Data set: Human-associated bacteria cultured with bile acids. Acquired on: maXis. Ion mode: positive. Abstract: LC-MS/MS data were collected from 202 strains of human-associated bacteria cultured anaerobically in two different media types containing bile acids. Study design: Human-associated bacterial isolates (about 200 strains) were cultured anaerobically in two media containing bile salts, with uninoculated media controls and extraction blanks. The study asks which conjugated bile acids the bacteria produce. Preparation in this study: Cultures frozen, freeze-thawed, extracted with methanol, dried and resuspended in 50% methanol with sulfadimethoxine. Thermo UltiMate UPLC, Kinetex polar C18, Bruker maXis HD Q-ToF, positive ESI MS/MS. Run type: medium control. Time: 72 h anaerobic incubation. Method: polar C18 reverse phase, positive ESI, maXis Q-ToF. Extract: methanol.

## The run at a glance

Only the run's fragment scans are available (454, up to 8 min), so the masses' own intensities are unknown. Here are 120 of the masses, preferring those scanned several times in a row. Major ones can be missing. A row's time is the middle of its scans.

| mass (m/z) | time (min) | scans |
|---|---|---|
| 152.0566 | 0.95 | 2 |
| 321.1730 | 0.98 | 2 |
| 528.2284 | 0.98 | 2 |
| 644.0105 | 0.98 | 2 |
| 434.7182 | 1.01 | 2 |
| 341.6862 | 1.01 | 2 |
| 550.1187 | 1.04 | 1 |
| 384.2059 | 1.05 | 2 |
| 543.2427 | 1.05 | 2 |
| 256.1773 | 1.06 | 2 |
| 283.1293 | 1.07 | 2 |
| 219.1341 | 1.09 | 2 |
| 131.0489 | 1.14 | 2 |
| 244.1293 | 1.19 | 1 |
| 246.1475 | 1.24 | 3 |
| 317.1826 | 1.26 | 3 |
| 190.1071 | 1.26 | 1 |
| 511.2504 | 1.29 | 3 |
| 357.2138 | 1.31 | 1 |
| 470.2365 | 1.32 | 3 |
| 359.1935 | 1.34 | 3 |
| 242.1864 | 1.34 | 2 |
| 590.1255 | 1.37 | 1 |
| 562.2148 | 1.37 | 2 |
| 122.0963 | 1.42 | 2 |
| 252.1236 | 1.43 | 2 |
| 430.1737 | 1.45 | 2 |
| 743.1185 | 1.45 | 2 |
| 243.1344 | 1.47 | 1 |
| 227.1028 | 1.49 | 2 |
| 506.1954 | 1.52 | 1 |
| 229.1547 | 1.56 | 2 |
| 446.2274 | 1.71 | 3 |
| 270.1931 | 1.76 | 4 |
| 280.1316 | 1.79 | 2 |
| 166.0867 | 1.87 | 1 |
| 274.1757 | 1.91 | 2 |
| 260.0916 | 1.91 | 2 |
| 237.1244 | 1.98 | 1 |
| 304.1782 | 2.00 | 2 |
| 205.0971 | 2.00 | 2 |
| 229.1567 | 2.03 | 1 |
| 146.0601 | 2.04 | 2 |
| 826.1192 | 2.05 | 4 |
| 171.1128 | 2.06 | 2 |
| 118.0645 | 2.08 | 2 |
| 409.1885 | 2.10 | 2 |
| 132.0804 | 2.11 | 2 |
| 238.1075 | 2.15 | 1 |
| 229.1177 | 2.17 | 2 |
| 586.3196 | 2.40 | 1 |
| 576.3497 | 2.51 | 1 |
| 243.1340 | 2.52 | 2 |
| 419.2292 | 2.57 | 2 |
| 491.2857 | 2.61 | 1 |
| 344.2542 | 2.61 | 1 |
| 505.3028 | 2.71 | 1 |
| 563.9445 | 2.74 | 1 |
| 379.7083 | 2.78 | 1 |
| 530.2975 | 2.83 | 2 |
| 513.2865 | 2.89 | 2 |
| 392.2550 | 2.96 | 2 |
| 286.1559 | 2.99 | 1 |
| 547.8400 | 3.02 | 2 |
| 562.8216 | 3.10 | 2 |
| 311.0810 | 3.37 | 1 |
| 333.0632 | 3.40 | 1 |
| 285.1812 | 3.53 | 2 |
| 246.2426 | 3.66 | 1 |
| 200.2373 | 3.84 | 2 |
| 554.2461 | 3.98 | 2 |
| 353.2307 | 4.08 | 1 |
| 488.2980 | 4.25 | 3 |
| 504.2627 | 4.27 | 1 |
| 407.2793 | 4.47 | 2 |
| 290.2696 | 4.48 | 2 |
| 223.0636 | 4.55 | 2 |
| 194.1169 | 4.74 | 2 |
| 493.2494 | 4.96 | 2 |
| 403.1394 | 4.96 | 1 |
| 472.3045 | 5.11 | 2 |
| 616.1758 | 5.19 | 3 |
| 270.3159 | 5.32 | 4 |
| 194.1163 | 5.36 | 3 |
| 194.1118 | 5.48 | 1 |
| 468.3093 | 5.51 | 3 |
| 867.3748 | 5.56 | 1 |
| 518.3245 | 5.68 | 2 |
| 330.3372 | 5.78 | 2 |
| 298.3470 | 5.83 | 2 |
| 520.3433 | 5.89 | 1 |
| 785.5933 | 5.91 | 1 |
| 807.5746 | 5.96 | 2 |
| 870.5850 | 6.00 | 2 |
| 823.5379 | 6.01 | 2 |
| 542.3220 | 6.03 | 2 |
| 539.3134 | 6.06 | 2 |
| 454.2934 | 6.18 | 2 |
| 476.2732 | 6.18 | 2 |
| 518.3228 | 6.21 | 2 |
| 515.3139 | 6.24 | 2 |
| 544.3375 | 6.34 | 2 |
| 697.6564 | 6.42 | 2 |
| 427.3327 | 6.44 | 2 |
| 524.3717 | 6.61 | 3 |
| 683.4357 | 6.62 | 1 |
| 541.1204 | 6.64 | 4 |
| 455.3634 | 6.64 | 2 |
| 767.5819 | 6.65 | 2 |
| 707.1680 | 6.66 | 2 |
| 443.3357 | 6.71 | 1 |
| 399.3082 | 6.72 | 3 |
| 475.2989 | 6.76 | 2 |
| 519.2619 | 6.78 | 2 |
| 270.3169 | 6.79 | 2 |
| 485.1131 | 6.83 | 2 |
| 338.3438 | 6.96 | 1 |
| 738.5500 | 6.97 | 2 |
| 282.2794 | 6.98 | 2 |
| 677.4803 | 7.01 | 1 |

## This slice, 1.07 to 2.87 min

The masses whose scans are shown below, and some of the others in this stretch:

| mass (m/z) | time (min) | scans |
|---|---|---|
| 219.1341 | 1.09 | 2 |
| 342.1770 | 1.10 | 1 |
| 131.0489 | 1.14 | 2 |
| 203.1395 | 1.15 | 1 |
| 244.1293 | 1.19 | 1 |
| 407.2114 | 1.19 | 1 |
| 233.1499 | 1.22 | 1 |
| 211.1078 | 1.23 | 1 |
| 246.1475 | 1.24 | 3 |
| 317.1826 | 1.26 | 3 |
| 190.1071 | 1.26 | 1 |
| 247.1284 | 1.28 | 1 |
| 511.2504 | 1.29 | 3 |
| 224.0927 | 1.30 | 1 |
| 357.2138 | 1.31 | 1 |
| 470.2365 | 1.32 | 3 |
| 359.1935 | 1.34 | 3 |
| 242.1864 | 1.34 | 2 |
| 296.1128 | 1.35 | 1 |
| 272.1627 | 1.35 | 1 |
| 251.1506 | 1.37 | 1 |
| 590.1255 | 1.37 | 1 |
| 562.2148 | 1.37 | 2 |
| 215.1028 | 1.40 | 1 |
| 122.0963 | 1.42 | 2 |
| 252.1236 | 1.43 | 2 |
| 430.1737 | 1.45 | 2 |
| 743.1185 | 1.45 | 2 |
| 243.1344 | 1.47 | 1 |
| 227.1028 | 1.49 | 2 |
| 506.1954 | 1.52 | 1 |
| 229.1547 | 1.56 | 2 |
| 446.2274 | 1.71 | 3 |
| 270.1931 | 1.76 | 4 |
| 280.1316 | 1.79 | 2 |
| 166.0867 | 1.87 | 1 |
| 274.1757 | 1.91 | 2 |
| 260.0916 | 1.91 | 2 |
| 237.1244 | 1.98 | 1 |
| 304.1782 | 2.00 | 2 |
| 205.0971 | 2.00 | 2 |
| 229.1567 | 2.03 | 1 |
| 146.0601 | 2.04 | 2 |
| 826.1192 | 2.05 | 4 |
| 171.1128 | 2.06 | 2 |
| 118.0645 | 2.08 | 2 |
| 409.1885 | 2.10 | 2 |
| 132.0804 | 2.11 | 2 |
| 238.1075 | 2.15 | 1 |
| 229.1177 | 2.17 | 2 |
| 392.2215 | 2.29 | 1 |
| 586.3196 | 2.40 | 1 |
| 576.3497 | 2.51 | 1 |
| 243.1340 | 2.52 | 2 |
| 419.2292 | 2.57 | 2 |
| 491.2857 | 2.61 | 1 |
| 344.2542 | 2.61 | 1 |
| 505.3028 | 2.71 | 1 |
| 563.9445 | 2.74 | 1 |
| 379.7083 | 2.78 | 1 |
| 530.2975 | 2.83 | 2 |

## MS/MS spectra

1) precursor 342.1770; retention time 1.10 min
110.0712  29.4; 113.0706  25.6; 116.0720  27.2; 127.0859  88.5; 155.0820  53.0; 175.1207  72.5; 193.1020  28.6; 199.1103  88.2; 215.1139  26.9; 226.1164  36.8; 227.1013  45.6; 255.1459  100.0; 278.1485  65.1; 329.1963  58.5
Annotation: Small ions: 113.0706 C5H9N2O+, 110.0712 C5H8N3+. Often a marker: 110.0712 (histidine immonium); isomers are possible. Formula candidates: C14H24N5O5+, score 0.11. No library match.

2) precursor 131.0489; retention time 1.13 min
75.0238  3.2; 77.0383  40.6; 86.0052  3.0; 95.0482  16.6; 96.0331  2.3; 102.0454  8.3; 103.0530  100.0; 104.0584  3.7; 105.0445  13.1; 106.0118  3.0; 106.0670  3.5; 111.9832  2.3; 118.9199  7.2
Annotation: Composition C9H7O+; not identified further. A better scan would help confirm this.
Annotated peaks: 77.0383 = C6H5+ (loss of C3H2O); 103.0530 = C8H7+ (loss of CO)

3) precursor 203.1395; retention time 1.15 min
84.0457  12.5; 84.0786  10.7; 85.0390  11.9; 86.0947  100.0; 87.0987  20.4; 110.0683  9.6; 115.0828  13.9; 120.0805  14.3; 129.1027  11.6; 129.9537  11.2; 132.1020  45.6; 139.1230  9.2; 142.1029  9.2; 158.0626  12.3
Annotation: Ion C9H19N2O3+, likely [M+H]+ of C9H18N2O3; structure open. Much of the strong signal is not assigned to this ion.

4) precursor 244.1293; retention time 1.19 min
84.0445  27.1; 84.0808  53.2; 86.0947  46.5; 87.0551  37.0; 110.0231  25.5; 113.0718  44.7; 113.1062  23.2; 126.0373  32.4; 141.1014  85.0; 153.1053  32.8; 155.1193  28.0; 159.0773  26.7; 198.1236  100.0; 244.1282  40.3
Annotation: Composition C10H18N3O4+; not identified further. A better scan would help confirm this.

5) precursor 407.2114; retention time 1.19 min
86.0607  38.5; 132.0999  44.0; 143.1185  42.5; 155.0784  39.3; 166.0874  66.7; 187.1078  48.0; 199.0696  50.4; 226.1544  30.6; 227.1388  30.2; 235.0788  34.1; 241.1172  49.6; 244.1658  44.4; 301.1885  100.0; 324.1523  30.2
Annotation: No formula scored well. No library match.

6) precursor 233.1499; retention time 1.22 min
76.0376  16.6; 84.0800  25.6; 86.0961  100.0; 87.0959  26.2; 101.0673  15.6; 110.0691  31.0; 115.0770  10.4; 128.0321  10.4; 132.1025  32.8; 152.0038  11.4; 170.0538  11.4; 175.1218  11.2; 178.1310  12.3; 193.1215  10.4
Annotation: Ion C10H21N2O4+, likely [M+H]+ of C10H20N2O4; structure open.
Annotated peaks: 84.0800 = C5H10N+; 86.0961 = C5H12N+; 132.1025 = C6H14NO2+

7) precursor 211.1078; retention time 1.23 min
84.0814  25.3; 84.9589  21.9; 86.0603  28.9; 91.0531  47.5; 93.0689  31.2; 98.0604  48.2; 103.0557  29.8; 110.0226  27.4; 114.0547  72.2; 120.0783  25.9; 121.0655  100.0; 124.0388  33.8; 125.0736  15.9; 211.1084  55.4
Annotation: Best ion formula, uncertain: C10H15N2O3+.
Annotated peaks: 84.0814 = C5H10N+; 86.0603 = C4H8NO+; 91.0531 = C7H7+; 93.0689 = C7H9+; 98.0604 = C5H8NO+; 110.0226 = C5H4NO2+; 114.0547 = C5H8NO2+ (loss of C5H7NO); 121.0655 = C8H9O+ (loss of C2H6N2O2); 124.0388 = C6H6NO2+ (loss of C4H9NO); 211.1084 = C10H15N2O3+ (precursor)

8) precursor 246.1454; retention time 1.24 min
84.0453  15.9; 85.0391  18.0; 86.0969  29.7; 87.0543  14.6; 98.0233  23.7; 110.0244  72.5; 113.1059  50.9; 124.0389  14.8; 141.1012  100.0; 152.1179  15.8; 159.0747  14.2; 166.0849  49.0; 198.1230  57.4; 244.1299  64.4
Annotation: Tentatively Asn-Leu, CC(C)CC(NC(=O)C(N)CC(N)=O)C(=O)O or a related isomer (C10H19N3O4, [M+H]+).
Possible structures for C10H19N3O4 [M+H]+ (probability): Asn-Leu, CC(C)CC(NC(=O)C(N)CC(N)=O)C(=O)O: 41%; Asparaginyl-Isoleucine, CCC(C)C(NC(=O)C(N)CC(N)=O)C(=O)O: 3%; none of these: 56%
Annotated peaks: 85.0391 = C3H5N2O+; 86.0969 = C5H12N+; 87.0543 = C3H7N2O+; 98.0233 = C4H4NO2+; 110.0244 = C5H4NO2+; 124.0389 = C6H6NO2+; 141.1012 = C7H13N2O+; 152.1179 = C8H14N3+ (loss of C2H6O4); 198.1230 = C9H16N3O2+ (loss of CH4O2)

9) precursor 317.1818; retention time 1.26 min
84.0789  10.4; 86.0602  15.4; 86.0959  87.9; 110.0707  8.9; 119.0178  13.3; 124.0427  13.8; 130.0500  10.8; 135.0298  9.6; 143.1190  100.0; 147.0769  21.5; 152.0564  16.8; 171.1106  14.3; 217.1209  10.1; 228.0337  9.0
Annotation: Best ion formula, uncertain: C13H25N4O5+. A better scan would help confirm this.

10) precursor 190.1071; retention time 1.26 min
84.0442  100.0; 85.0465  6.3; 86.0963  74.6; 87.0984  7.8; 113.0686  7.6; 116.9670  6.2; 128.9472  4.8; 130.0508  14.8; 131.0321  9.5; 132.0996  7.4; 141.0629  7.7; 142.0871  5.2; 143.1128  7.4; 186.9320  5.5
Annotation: Composition C8H16NO4+; not identified further. A better scan would help confirm this.
Annotated peaks: 84.0442 = C4H6NO+; 86.0963 = C5H12N+

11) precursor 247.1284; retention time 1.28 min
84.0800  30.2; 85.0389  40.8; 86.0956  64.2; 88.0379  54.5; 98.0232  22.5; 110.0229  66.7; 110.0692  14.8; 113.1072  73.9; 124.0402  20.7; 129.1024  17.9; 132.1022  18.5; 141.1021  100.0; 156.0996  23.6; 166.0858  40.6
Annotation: Tentatively aspartylleucine, CC(C)CC(NC(=O)C(N)CC(=O)O)C(=O)O or a related isomer (C10H18N2O5, [M+H]+). Class: Carboxylic acids and derivatives.
Annotated peaks: 84.0800 = C5H10N+; 85.0389 = C3H5N2O+; 86.0956 = C5H12N+; 98.0232 = C4H4NO2+; 110.0229 = C5H4NO2+; 113.1072 = C6H13N2+; 129.1024 = C6H13N2O+; 132.1022 = C6H14NO2+; 141.1021 = C7H13N2O+; 166.0858 = C9H12NO2+

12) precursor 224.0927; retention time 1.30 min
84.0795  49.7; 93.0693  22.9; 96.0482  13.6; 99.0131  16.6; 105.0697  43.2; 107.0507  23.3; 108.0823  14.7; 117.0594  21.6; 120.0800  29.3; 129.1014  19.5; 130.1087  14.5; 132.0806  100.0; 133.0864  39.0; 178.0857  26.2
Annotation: Composition C11H14NO4+; not identified further. A better scan would help confirm this.

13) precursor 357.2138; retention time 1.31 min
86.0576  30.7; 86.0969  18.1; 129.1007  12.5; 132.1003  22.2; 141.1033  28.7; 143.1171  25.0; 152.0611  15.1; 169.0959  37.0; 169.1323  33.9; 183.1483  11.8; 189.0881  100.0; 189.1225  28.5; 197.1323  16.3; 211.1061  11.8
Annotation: Composition C16H29N4O5+; not identified further. A better scan would help confirm this.
Annotated peaks: 86.0969 = C5H12N+; 143.1171 = C7H15N2O+; 152.0611 = C12H8+•; 169.0959 = C8H13N2O2+; 169.1323 = C9H17N2O+; 183.1483 = C10H19N2O+; 189.1225 = C8H17N2O3+

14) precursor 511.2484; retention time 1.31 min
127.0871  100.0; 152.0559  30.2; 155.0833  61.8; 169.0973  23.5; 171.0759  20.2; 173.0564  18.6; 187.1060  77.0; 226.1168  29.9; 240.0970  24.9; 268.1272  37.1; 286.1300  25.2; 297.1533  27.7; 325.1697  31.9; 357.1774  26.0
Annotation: Small ions: 171.0759 C7H11N2O3+, 169.0973 C8H13N2O2+. No formula scored well. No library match.

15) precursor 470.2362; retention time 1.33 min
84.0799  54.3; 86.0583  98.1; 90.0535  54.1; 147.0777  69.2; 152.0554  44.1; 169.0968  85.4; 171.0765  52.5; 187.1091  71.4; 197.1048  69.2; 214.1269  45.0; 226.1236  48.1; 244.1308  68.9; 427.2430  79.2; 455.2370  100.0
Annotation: Small ions: 171.0765 C7H11N2O3+, 169.0968 C8H13N2O2+. No formula scored well. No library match.

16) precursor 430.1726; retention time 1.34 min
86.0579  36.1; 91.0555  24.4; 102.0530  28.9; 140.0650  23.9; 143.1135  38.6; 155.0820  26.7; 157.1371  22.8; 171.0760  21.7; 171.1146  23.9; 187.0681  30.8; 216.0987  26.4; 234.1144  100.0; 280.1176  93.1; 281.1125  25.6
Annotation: Best ion formula, uncertain: C19H28NO10+. A better scan would help confirm this.

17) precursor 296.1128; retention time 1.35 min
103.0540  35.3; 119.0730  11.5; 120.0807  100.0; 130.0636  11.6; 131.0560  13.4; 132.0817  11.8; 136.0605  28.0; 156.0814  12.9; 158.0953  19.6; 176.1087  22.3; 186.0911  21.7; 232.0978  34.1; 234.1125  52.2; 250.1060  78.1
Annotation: Composition C14H18NO6+; not identified further. A better scan would help confirm this.
Annotated peaks: 103.0540 = C8H7+; 119.0730 = C8H9N+•; 120.0807 = C8H10N+; 136.0605 = C4H10NO4+; 156.0814 = C11H10N+; 158.0953 = C11H12N+; 186.0911 = C12H12NO+; 234.1125 = C13H16NO3+ (loss of CH2O3); 250.1060 = C13H16NO4+ (loss of CH2O2)

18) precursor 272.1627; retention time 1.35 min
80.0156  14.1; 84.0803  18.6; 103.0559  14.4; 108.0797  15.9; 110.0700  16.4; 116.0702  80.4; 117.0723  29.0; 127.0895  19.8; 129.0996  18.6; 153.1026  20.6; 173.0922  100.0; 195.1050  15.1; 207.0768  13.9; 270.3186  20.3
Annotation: Small ions: 116.0702 C5H10NO2+, 84.0803 C5H10N+. Often a marker: 84.0803 (lysine or pipecolate immonium); isomers are possible. No formula scored well. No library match.

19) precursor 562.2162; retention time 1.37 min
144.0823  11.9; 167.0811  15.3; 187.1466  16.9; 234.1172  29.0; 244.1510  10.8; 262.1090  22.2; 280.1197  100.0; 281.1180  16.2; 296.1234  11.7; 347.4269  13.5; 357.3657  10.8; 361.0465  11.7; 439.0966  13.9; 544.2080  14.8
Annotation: Formula only (level 4): C24H29F2N9O3S, [M+H]+.
Annotated peaks: 144.0823 = C7H11FNO+; 234.1172 = C8H17FN5S+; 361.0465 = C12H5F2N9O3+•; 439.0966 = C15H15F2N9O3S+•

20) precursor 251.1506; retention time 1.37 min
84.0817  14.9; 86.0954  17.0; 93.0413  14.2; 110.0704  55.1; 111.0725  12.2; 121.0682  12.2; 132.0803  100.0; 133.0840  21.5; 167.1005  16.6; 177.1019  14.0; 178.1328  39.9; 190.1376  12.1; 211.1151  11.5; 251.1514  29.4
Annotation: Ion C12H19N4O2+, likely [M+H]+ of C12H18N4O2; structure open. A better scan would help confirm this.
Possible structures (probability): Cyclo(histidyl-leucyl), CC(C)CC1NC(=O)C(Cc2cnc[nH]2)NC1=O as [M+H]+: 14%; Histidinyl-Leucine, CC(C)CC(NC(=O)C(N)Cc1c[nH]cn1)C(=O)O as [M+H-H2O]+: 4%; none of these: 82%
Annotated peaks: 86.0954 = C5H12N+; 110.0704 = C5H8N3+; 132.0803 = C9H10N+; 177.1019 = C10H13N2O+ (loss of C2H6N2O); 178.1328 = C10H16N3+ (loss of C2H3NO2); 251.1514 = C12H19N4O2+ (precursor)

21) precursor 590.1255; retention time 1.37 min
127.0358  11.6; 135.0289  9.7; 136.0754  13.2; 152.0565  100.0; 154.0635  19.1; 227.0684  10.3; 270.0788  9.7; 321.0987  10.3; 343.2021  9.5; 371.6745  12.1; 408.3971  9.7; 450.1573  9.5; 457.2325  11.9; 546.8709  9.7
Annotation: Ion C19H25N7O13P+, likely [M+H]+ of C19H24N7O13P; structure open. Class: Purine nucleotides.
Possible structures for C19H24N7O13P [M+H]+ (probability): Nc1nc2c(ncn2C2OC(CO)C(OP(=O)(O)OCC3OC(n4ccc(=O)[nH]c4=O)C(O)C3O)C2O)c(=O)[nH]1: 20%; N=c1nc(O)c2ncn(C3OC(COP(=O)(O)OC4C(O)C(CO)OC4n4ccc(O)nc4=O)C(O)C3O)c2[nH]1: 16%; Nc1nc2c(ncn2C2OC(COP(=O)(O)OC3C(CO)OC(n4ccc(=O)[nH]c4=O)C3O)C(O)C2O)c(=O)[nH]1: 6%; Nc1nc2c(ncn2C2OC(COP(=O)(O)OCC3OC(n4ccc(=O)[nH]c4=O)C(O)C3O)C(O)C2O)c(=O)[nH]1: 6%; Nc1nc2c(ncn2C2OC(CO)C(O)C2OP(=O)(O)OC2C(O)C(CO)OC2n2ccc(=O)[nH]c2=O)c(=O)[nH]1: 3%; none of these: 49%
Annotated peaks: 136.0754 = C8H10NO+; 152.0565 = C5H6N5O+

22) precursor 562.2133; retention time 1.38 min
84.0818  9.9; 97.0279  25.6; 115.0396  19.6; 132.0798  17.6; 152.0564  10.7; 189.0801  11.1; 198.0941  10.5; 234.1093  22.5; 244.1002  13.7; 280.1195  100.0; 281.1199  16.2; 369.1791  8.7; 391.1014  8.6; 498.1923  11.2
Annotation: Best ion formula, uncertain: C24H36NO14+. A better scan would help confirm this.

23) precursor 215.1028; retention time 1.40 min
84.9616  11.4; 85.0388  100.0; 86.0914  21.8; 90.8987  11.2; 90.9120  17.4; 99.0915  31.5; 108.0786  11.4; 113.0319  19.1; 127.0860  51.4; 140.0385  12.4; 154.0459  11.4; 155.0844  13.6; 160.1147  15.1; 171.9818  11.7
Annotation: Ion C9H15N2O4+, likely [M+H]+ of C9H14N2O4; structure open.
Annotated peaks: 85.0388 = C3H5N2O+; 99.0915 = C5H11N2+; 127.0860 = C6H11N2O+ (loss of C3H4O3)

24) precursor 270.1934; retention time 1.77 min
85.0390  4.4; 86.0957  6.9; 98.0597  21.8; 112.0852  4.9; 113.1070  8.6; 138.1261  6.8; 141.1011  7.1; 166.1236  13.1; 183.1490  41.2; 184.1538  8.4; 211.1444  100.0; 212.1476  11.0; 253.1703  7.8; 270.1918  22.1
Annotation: Ion C12H24N5O2+, likely [M+H]+ of C12H23N5O2; structure open.
Possible structures for C12H23N5O2 [M+H]+ (probability): cyclo(L-Leu-Arg), CC(C)CC1NC(=O)C(CCCNC(=N)N)NC1=O: 44%; CCC(C)C1NC(=O)C(CCCNC(=N)N)NC1=O (in silico): 7%; none of these: 49%
Annotated peaks: 85.0390 = C3H5N2O+; 86.0957 = C5H12N+; 98.0597 = C5H8NO+; 113.1070 = C6H13N2+; 141.1011 = C7H13N2O+; 183.1490 = C10H19N2O+ (loss of C2H5N3O); 211.1444 = C11H19N2O2+ (loss of CH5N3); 270.1918 = C12H24N5O2+ (precursor)

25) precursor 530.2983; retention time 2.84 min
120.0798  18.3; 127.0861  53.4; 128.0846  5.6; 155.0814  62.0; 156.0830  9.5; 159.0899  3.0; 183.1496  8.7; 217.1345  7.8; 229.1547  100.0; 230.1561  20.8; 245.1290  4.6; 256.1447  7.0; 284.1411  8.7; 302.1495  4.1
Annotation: Ion C27H40N5O6+, likely [M+H]+ of C27H39N5O6; structure open. Class: Polypeptides.
Possible structures for C27H39N5O6 [M+H]+ (probability): CCC(C)C(NC(=O)C1CCCN1C(=O)C(Cc1ccccc1)NC(=O)C1CCCN1C(=O)CN)C(=O)O: 49%; CC(C)CC(NC(=O)C1CCCN1C(=O)C(Cc1ccccc1)NC(=O)C1CCCN1C(=O)CN)C(=O)O: 21%; none of these: 30%
Annotated peaks: 120.0798 = C8H10N+; 127.0861 = C6H11N2O+; 155.0814 = C7H11N2O2+; 183.1496 = C10H19N2O+; 229.1547 = C11H21N2O3+; 245.1290 = C14H17N2O2+; 256.1447 = C15H18N3O+; 302.1495 = C16H20N3O3+

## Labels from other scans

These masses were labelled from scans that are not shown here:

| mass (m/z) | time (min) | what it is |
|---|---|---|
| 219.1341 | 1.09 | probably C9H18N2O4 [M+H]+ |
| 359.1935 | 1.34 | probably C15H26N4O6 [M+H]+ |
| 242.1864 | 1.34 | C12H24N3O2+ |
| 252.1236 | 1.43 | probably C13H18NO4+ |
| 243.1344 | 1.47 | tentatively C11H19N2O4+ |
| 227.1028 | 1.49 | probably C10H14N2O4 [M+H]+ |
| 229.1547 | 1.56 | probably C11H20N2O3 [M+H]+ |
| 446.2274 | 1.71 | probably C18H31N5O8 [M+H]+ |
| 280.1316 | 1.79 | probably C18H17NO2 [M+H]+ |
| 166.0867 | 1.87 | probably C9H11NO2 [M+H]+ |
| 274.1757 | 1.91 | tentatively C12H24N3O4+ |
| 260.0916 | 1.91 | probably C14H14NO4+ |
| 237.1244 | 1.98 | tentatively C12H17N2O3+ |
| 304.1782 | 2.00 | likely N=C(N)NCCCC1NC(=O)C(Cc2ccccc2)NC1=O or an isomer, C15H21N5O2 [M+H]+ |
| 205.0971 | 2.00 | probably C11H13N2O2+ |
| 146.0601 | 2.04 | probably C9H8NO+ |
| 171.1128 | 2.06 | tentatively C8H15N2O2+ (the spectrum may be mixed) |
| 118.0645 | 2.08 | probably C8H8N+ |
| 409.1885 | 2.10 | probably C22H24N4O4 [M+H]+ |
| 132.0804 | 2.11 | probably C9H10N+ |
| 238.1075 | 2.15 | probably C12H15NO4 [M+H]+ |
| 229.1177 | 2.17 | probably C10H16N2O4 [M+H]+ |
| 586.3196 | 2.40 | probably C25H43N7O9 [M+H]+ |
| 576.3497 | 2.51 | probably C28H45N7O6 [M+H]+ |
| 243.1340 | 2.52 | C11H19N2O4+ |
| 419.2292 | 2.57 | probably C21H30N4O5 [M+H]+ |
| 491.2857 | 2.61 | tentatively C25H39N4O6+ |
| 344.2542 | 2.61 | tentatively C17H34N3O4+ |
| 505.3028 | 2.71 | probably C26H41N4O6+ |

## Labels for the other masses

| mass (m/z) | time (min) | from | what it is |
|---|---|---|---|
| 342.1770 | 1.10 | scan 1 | unknown |
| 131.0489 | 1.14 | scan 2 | probably C9H7O+ |
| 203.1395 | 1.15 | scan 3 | probably C9H18N2O3 [M+H]+ (the spectrum may be mixed) |
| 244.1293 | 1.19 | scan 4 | probably C10H18N3O4+ |
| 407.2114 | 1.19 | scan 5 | unknown |
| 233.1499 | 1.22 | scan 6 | probably C10H20N2O4 [M+H]+ |
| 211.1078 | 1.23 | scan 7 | tentatively C10H15N2O3+ |
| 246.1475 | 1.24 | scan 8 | tentatively Asn-Leu or an isomer, C10H19N3O4 [M+H]+ |
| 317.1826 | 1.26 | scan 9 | tentatively C13H25N4O5+ |
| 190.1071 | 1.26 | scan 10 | probably C8H16NO4+ |
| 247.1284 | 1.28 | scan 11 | tentatively aspartylleucine or an isomer, C10H18N2O5 [M+H]+ |
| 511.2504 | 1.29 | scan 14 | unknown |
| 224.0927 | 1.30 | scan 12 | probably C11H14NO4+ |
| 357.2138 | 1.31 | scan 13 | probably C16H29N4O5+ |
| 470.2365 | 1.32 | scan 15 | unknown |
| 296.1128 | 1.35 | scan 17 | probably C14H18NO6+ |
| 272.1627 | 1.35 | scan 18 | unknown |
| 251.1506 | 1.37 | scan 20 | probably C12H18N4O2 [M+H]+ |
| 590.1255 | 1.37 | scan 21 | probably C19H24N7O13P [M+H]+ |
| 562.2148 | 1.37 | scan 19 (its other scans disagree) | probably C24H29F2N9O3S [M+H]+ |
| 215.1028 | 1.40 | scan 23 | probably C9H14N2O4 [M+H]+ |
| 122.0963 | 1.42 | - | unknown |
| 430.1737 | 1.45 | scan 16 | tentatively C19H28NO10+ |
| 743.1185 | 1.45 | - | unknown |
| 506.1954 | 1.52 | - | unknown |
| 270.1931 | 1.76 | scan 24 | probably C12H23N5O2 [M+H]+ |
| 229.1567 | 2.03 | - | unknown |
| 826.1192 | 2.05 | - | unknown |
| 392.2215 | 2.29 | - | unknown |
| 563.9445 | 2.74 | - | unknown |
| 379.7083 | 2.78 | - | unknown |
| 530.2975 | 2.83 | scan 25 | probably C27H39N5O6 [M+H]+ |